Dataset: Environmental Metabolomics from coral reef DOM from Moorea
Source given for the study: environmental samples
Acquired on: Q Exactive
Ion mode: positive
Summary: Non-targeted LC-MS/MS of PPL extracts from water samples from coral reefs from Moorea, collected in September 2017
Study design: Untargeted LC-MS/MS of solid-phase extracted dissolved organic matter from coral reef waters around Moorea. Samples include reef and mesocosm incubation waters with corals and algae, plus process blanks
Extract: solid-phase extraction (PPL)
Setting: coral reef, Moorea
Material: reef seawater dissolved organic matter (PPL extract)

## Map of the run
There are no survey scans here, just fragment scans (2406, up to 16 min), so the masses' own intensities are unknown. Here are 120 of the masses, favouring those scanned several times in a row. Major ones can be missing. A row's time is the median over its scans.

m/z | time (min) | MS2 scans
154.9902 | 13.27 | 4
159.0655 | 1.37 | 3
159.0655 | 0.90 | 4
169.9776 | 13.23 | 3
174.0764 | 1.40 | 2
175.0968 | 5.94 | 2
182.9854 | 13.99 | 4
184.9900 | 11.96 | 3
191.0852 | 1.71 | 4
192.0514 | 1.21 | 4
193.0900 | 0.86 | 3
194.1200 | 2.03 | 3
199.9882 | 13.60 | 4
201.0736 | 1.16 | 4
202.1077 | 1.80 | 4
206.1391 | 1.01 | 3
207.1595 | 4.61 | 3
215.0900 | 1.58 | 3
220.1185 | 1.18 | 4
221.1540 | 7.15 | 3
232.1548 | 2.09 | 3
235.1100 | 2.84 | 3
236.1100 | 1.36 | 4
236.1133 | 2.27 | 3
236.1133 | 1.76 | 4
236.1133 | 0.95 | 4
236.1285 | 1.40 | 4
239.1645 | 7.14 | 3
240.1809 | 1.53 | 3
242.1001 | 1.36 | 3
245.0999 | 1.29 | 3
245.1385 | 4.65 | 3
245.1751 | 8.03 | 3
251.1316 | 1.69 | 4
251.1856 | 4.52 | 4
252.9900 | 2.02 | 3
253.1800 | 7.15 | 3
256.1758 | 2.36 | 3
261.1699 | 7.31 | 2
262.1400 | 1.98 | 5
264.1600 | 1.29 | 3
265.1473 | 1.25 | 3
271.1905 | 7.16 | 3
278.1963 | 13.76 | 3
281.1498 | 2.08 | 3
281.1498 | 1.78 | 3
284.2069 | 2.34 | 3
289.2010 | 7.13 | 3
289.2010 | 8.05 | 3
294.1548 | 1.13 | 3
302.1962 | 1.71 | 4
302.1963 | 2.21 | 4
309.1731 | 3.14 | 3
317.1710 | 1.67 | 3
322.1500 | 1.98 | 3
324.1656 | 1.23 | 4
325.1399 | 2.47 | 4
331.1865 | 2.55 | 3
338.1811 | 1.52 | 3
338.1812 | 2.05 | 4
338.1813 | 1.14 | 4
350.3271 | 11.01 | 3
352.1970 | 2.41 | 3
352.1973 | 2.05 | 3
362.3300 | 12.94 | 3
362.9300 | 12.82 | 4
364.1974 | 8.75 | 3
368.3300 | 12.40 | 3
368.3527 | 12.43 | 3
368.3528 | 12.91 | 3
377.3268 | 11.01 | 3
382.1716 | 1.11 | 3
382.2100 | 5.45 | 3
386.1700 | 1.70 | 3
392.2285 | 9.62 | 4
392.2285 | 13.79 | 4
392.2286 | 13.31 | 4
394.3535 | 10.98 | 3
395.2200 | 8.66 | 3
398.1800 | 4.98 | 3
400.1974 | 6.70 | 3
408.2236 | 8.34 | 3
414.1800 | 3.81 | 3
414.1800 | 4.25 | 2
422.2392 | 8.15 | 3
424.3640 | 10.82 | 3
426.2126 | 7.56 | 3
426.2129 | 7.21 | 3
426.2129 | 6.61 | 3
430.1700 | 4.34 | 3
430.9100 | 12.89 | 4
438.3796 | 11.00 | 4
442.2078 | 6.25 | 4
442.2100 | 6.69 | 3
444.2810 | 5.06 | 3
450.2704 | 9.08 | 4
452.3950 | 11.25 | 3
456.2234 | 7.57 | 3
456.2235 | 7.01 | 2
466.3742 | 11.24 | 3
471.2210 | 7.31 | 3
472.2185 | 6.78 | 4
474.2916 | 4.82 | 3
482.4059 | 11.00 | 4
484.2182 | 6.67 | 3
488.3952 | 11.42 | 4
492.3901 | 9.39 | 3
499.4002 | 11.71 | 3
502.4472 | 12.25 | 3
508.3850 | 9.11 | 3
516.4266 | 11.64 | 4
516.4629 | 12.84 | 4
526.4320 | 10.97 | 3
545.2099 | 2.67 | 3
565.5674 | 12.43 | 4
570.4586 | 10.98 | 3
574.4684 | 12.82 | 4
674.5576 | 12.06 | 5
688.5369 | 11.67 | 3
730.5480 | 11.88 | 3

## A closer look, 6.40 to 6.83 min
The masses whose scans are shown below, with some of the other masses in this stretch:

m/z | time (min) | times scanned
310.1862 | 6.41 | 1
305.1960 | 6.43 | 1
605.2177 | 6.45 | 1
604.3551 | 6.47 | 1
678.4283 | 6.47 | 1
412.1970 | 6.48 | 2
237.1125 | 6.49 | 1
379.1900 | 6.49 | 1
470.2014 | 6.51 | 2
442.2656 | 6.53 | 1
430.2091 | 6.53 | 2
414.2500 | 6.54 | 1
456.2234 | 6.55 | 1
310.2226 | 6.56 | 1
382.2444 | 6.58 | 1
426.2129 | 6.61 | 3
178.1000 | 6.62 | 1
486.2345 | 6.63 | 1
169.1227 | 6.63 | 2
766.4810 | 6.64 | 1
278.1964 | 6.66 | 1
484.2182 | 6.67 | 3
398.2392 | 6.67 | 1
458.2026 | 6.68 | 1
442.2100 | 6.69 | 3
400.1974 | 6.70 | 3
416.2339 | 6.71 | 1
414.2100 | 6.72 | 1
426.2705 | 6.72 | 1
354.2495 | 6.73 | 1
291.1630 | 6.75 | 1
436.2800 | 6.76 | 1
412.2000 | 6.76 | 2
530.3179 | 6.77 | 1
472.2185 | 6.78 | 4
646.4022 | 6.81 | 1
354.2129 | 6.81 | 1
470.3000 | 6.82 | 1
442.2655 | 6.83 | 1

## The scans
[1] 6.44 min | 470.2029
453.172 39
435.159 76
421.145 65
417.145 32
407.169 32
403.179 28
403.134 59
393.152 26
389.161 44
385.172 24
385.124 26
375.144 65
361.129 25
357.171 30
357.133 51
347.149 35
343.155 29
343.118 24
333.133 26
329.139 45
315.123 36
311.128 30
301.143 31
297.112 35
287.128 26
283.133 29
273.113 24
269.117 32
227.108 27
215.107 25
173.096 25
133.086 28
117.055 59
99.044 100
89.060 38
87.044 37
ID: C22H32NO10+; most likely C22H28O10 as [M+NH4]+. No structure assigned. Estimated probability 0.86.
Annotated peaks: 87.044: C4H7O2+ | 89.060: C4H9O2+ | 99.044: C5H7O2+ | 117.055: C5H9O3+ | 133.086: C6H13O3+ | 173.096: C12H13O+ | 215.107: C14H15O2+ | 273.113: C16H17O4+ | 287.128: C17H19O4+ | 301.143: C18H21O4+ | 311.128: C19H19O4+ | 329.139: C19H21O5+ | 333.133: C18H21O6+ | 343.118: C19H19O6+ | 343.155: C20H23O5+ | 347.149: C19H23O6+ | 357.133: C20H21O6+ | 357.171: C21H25O5+ | 361.129: C19H21O7+ | 375.144: C20H23O7+ | 389.161: C21H25O7+

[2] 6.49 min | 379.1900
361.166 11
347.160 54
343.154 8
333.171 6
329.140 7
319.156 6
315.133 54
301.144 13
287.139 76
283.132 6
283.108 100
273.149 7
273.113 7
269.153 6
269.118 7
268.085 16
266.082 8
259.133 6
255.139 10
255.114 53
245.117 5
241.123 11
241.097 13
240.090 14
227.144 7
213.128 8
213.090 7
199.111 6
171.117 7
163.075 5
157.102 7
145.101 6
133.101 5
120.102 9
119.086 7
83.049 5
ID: Neutral losses: C6H6 to 301.144. Small ions: 171.117 C13H15+, 157.102 C12H13+, 145.101 C11H13+, 133.101 C10H13+, 120.102 C5H14NO2+, 119.086 C9H11+, 83.049 C5H7O+. Formula: undetermined. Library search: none.

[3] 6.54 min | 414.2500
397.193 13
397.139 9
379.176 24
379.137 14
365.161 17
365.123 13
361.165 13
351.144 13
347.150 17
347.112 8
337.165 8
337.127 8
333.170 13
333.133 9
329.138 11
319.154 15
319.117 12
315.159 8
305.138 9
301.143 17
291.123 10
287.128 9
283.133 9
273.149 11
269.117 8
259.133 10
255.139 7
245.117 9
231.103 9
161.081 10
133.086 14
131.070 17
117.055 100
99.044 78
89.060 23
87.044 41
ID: Small ions: 161.081 C7H13O4+, 133.086 C6H13O3+, 131.070 C6H11O3+, 117.055 C5H9O3+, 99.044 C5H7O2+, 89.060 C4H9O2+, 87.044 C4H7O2+. Formula candidates: C21H36NO7+, score 0.18. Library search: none.

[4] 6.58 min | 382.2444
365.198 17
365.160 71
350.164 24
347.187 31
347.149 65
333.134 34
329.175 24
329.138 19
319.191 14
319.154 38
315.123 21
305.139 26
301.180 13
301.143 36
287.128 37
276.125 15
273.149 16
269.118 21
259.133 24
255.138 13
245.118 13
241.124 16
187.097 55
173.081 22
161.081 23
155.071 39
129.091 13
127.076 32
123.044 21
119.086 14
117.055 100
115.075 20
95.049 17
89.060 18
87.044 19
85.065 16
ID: Ion formula probably C17H36NO8+. Another ion of the same compound would help confirm this. Much of the strong signal is not assigned to this ion.

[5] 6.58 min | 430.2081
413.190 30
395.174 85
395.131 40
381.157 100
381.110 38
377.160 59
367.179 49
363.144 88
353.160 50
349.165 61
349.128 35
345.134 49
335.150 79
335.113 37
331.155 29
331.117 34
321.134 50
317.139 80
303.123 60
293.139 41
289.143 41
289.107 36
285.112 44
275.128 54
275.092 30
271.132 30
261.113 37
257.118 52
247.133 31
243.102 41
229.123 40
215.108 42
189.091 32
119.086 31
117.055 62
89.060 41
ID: C20H32NO9+; most likely C20H28O9 as [M+NH4]+. No structure assigned. Estimated probability 0.97.
Annotated peaks: 89.060: C4H9O2+ | 117.055: C5H9O3+ | 119.086: C9H11+ | 189.091: C12H13O2+ | 215.108: C14H15O2+ | 229.123: C15H17O2+ | 247.133: C15H19O3+ | 285.112: C17H17O4+ | 289.143: C17H21O4+ | 293.139: C16H21O5+ | 303.123: C17H19O5+ | 317.139: C18H21O5+ | 321.134: C17H21O6+ | 331.117: C18H19O6+ | 331.155: C19H23O5+ | 335.113: C17H19O7+ | 335.150: C18H23O6+ | 345.134: C19H21O6+ | 349.128: C18H21O7+ | 349.165: C19H25O6+ | 353.160: C18H25O7+ (loss of C2H7NO2) | 363.144: C19H23O7+ | 377.160: C20H25O7+ (loss of 2 H2O + NH3)

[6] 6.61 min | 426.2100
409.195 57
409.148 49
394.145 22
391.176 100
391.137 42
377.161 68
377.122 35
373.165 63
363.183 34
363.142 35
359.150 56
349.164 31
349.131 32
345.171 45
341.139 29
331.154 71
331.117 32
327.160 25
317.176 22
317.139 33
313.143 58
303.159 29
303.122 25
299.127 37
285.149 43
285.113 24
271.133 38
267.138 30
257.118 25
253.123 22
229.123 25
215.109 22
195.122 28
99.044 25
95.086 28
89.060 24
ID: Small ions: 99.044 C5H7O2+, 95.086 C7H11+, 89.060 C4H9O2+. Formula: undetermined. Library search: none.

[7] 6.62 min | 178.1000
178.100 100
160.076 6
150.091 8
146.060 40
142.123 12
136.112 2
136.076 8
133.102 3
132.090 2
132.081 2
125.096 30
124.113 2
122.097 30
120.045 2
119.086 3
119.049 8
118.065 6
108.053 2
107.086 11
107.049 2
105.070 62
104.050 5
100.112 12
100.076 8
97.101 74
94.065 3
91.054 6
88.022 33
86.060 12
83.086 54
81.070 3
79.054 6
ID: Ion formula probably C8H17ClNO+. A better scan would help confirm this.

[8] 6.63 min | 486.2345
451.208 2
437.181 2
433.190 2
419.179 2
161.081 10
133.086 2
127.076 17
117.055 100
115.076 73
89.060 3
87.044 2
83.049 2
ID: C23H36NO10+; most likely C23H32O10 as [M+NH4]+. No structure assigned. A better scan would help confirm this. Estimated probability 0.92.
Annotated peaks: 115.076: C6H11O2+ | 117.055: C5H9O3+ | 127.076: C7H11O2+ | 161.081: C7H13O4+

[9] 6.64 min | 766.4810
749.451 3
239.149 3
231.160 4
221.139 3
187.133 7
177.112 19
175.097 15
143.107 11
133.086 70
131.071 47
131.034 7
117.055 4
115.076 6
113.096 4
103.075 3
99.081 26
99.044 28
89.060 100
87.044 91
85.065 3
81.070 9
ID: C34H72NO17+; most likely C34H68O17 as [M+NH4]+. No structure assigned. Estimated probability 0.90.
Annotated peaks: 81.070: C6H9+ | 87.044: C4H7O2+ | 89.060: C4H9O2+ | 99.044: C5H7O2+ | 99.081: C6H11O+ | 115.076: C6H11O2+ | 117.055: C5H9O3+ | 131.034: C5H7O4+ | 131.071: C6H11O3+ | 133.086: C6H13O3+ | 143.107: C8H15O2+ | 175.097: C8H15O4+ | 177.112: C8H17O4+ | 187.133: C10H19O3+

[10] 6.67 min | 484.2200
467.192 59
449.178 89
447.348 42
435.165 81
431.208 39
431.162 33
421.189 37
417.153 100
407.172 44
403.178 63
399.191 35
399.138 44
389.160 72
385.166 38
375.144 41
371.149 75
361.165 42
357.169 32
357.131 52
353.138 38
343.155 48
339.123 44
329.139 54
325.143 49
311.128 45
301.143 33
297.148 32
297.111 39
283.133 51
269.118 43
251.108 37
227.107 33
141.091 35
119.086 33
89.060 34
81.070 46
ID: Ion formula C23H34NO10+; adduct and structure open. Estimated probability 1.00.
Annotated peaks: 81.070: C6H9+ | 89.060: C4H9O2+ | 119.086: C9H11+ | 141.091: C8H13O2+ | 227.107: C15H15O2+ | 301.143: C18H21O4+ | 325.143: C20H21O4+ | 339.123: C20H19O5+ | 343.155: C20H23O5+ | 353.138: C21H21O5+ | 361.165: C20H25O6+ | 371.149: C21H23O6+ | 375.144: C20H23O7+ | 385.166: C22H25O6+ | 389.160: C21H25O7+ | 407.172: C21H27O8+ (loss of C2H7NO2) | 435.165: C22H27O9+ | 467.192: C23H31O10+ (loss of NH3)

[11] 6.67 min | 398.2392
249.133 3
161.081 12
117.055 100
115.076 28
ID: [M+NH4]+ of C17H32O9; best candidate, uncertain: C=COCCOCCOCCOCCOCCOCCOCC(=O)OC. Estimated probability 0.51. Likely class: Carboxylic acids and derivatives.
Annotated peaks: 115.076: C6H11O2+ | 117.055: C5H9O3+ | 161.081: C7H13O4+
Ranked candidates for C17H32O9 [M+NH4]+: C=COCCOCCOCCOCCOCCOCCOCC(=O)OC 0.51 | CCCC(=O)OCCOCCOCCOCCOCCOCC(=O)OC 0.05 | COC(=O)COCCOCCOCCOCCOCC(=O)OC(C)(C)C 0.04 | C=COCCOCCOCCOCCOCCOCCOCCC(=O)O 0.03 | not listed 0.37

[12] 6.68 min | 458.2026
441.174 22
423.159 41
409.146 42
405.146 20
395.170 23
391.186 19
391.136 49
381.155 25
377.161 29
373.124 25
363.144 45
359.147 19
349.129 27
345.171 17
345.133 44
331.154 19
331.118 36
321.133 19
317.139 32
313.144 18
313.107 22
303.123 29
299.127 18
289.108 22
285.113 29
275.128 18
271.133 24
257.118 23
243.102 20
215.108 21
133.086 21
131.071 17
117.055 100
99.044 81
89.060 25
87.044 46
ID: C21H32NO10+; most likely C21H28O10 as [M+NH4]+. No structure assigned. Estimated probability 0.88.
Annotated peaks: 87.044: C4H7O2+ | 89.060: C4H9O2+ | 99.044: C5H7O2+ | 117.055: C5H9O3+ | 131.071: C6H11O3+ | 133.086: C6H13O3+ | 215.108: C14H15O2+ | 243.102: C15H15O3+ | 275.128: C16H19O4+ | 299.127: C18H19O4+ | 313.107: C18H17O5+ | 313.144: C19H21O4+ | 317.139: C18H21O5+ | 321.133: C17H21O6+ | 331.118: C18H19O6+ | 331.154: C19H23O5+ | 345.133: C19H21O6+ | 345.171: C20H25O5+ | 349.129: C18H21O7+ | 363.144: C19H23O7+ | 377.161: C20H25O7+ | 381.155: C19H25O8+ (loss of C2H7NO2) | 391.186: C17H29NO9+• | 395.170: C20H27O8+ (loss of CH5NO2)

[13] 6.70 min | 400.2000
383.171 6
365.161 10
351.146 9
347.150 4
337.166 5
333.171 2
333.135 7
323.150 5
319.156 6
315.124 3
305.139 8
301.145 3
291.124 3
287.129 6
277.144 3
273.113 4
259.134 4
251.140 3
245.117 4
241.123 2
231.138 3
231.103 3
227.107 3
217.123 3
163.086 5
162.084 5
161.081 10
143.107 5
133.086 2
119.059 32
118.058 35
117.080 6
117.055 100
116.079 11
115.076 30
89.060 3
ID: Small ions: 161.081 C7H13O4+, 117.055 C5H9O3+, 115.076 C6H11O2+. Formula: undetermined. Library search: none.

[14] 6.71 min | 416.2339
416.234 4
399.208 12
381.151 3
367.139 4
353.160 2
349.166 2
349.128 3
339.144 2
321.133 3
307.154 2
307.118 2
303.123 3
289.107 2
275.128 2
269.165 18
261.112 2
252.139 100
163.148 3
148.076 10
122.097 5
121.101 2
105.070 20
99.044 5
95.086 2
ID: C26H30N3O2+; most likely C26H29N3O2 as [M+H]+. No structure assigned. Estimated probability 0.90. Likely class: Benzene and substituted derivatives.
Annotated peaks: 99.044: C5H7O2+ | 105.070: C8H9+ | 122.097: C8H12N+ | 148.076: C9H10NO+ | 252.139: C17H18NO+ | 269.165: C17H21N2O+ | 399.208: C26H27N2O2+ (loss of NH3) | 416.234: precursor
Ranked candidates for C26H29N3O2 [M+H]+: Molleurea A, O=C(NCCc1ccccc1)NCCc1ccccc1C(=O)NCCc1ccccc1 0.46 | NCCc1ccccc1C(=O)NCCc1ccccc1C(=O)NCCc1ccccc1 (in silico) 0.03 | NCc1ccccc1CC(=O)NCCc1ccccc1C(=O)NCCc1ccccc1 (in silico) 0.03 | not listed 0.48

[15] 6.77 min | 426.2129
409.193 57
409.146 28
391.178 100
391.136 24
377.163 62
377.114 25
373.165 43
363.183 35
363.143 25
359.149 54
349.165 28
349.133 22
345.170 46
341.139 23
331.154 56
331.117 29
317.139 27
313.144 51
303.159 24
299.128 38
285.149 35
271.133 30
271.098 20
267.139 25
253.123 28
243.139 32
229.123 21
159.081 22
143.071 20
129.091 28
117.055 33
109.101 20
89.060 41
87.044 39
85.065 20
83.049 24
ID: C21H32NO8+; most likely C21H28O8 as [M+NH4]+. No structure assigned. Estimated probability 0.94.
Annotated peaks: 83.049: C5H7O+ | 85.065: C5H9O+ | 87.044: C4H7O2+ | 89.060: C4H9O2+ | 109.101: C8H13+ | 117.055: C5H9O3+ | 129.091: C7H13O2+ | 143.071: C7H11O3+ | 159.081: C11H11O+ | 229.123: C15H17O2+ | 243.139: C16H19O2+ | 285.149: C18H21O3+ | 299.128: C18H19O4+ | 303.159: C18H23O4+ | 313.144: C19H21O4+ | 317.139: C18H21O5+ | 331.117: C18H19O6+ | 331.154: C19H23O5+ | 341.139: C20H21O5+ | 345.170: C20H25O5+ | 349.165: C19H25O6+ (loss of C2H7NO2) | 359.149: C20H23O6+ | 373.165: C21H25O6+ (loss of 2 H2O + NH3)

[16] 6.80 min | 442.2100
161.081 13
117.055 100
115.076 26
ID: Small ions: 161.081 C7H13O4+, 117.055 C5H9O3+, 115.076 C6H11O2+. Formula: undetermined. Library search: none.

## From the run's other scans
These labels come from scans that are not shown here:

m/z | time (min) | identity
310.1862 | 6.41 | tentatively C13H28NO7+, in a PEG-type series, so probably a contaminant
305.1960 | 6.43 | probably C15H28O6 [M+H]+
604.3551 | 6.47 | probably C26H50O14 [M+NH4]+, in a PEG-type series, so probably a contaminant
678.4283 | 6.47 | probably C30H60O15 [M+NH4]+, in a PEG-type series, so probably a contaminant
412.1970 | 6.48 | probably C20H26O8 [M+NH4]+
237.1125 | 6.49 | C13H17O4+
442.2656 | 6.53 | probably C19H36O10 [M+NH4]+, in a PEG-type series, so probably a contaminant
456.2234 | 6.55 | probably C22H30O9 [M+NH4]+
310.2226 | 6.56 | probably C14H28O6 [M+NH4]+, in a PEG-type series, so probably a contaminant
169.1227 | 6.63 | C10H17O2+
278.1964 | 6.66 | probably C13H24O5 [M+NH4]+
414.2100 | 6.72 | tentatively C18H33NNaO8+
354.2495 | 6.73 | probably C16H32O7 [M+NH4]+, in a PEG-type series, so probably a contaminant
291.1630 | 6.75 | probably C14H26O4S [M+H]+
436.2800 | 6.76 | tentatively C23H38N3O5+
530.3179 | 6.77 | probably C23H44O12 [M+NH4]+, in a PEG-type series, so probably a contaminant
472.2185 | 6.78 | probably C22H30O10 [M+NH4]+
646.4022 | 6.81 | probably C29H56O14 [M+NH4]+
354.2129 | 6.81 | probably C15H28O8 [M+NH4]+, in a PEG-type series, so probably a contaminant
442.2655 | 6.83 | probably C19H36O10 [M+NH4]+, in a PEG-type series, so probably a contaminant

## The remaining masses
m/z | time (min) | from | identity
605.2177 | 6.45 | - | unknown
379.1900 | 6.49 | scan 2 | unknown
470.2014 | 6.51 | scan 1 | probably C22H28O10 [M+NH4]+
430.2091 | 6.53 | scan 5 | probably C20H28O9 [M+NH4]+
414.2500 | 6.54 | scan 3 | unknown
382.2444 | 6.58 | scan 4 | tentatively C17H36NO8+ (the spectrum may be mixed)
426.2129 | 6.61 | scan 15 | probably C21H28O8 [M+NH4]+
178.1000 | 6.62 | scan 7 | tentatively C8H17ClNO+
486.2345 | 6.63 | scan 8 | probably C23H32O10 [M+NH4]+
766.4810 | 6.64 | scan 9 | probably C34H68O17 [M+NH4]+, in a PEG-type series, so probably a contaminant
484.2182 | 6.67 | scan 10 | C23H34NO10+
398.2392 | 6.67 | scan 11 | tentatively C=COCCOCCOCCOCCOCCOCCOCC(=O)OC, C17H32O9 [M+NH4]+, usually a lab contaminant
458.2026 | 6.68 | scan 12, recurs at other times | probably C21H28O10 [M+NH4]+ (perhaps background, or a peak's tail)
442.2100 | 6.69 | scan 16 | unknown
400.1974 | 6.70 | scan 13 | unknown
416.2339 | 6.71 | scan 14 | probably C26H29N3O2 [M+H]+
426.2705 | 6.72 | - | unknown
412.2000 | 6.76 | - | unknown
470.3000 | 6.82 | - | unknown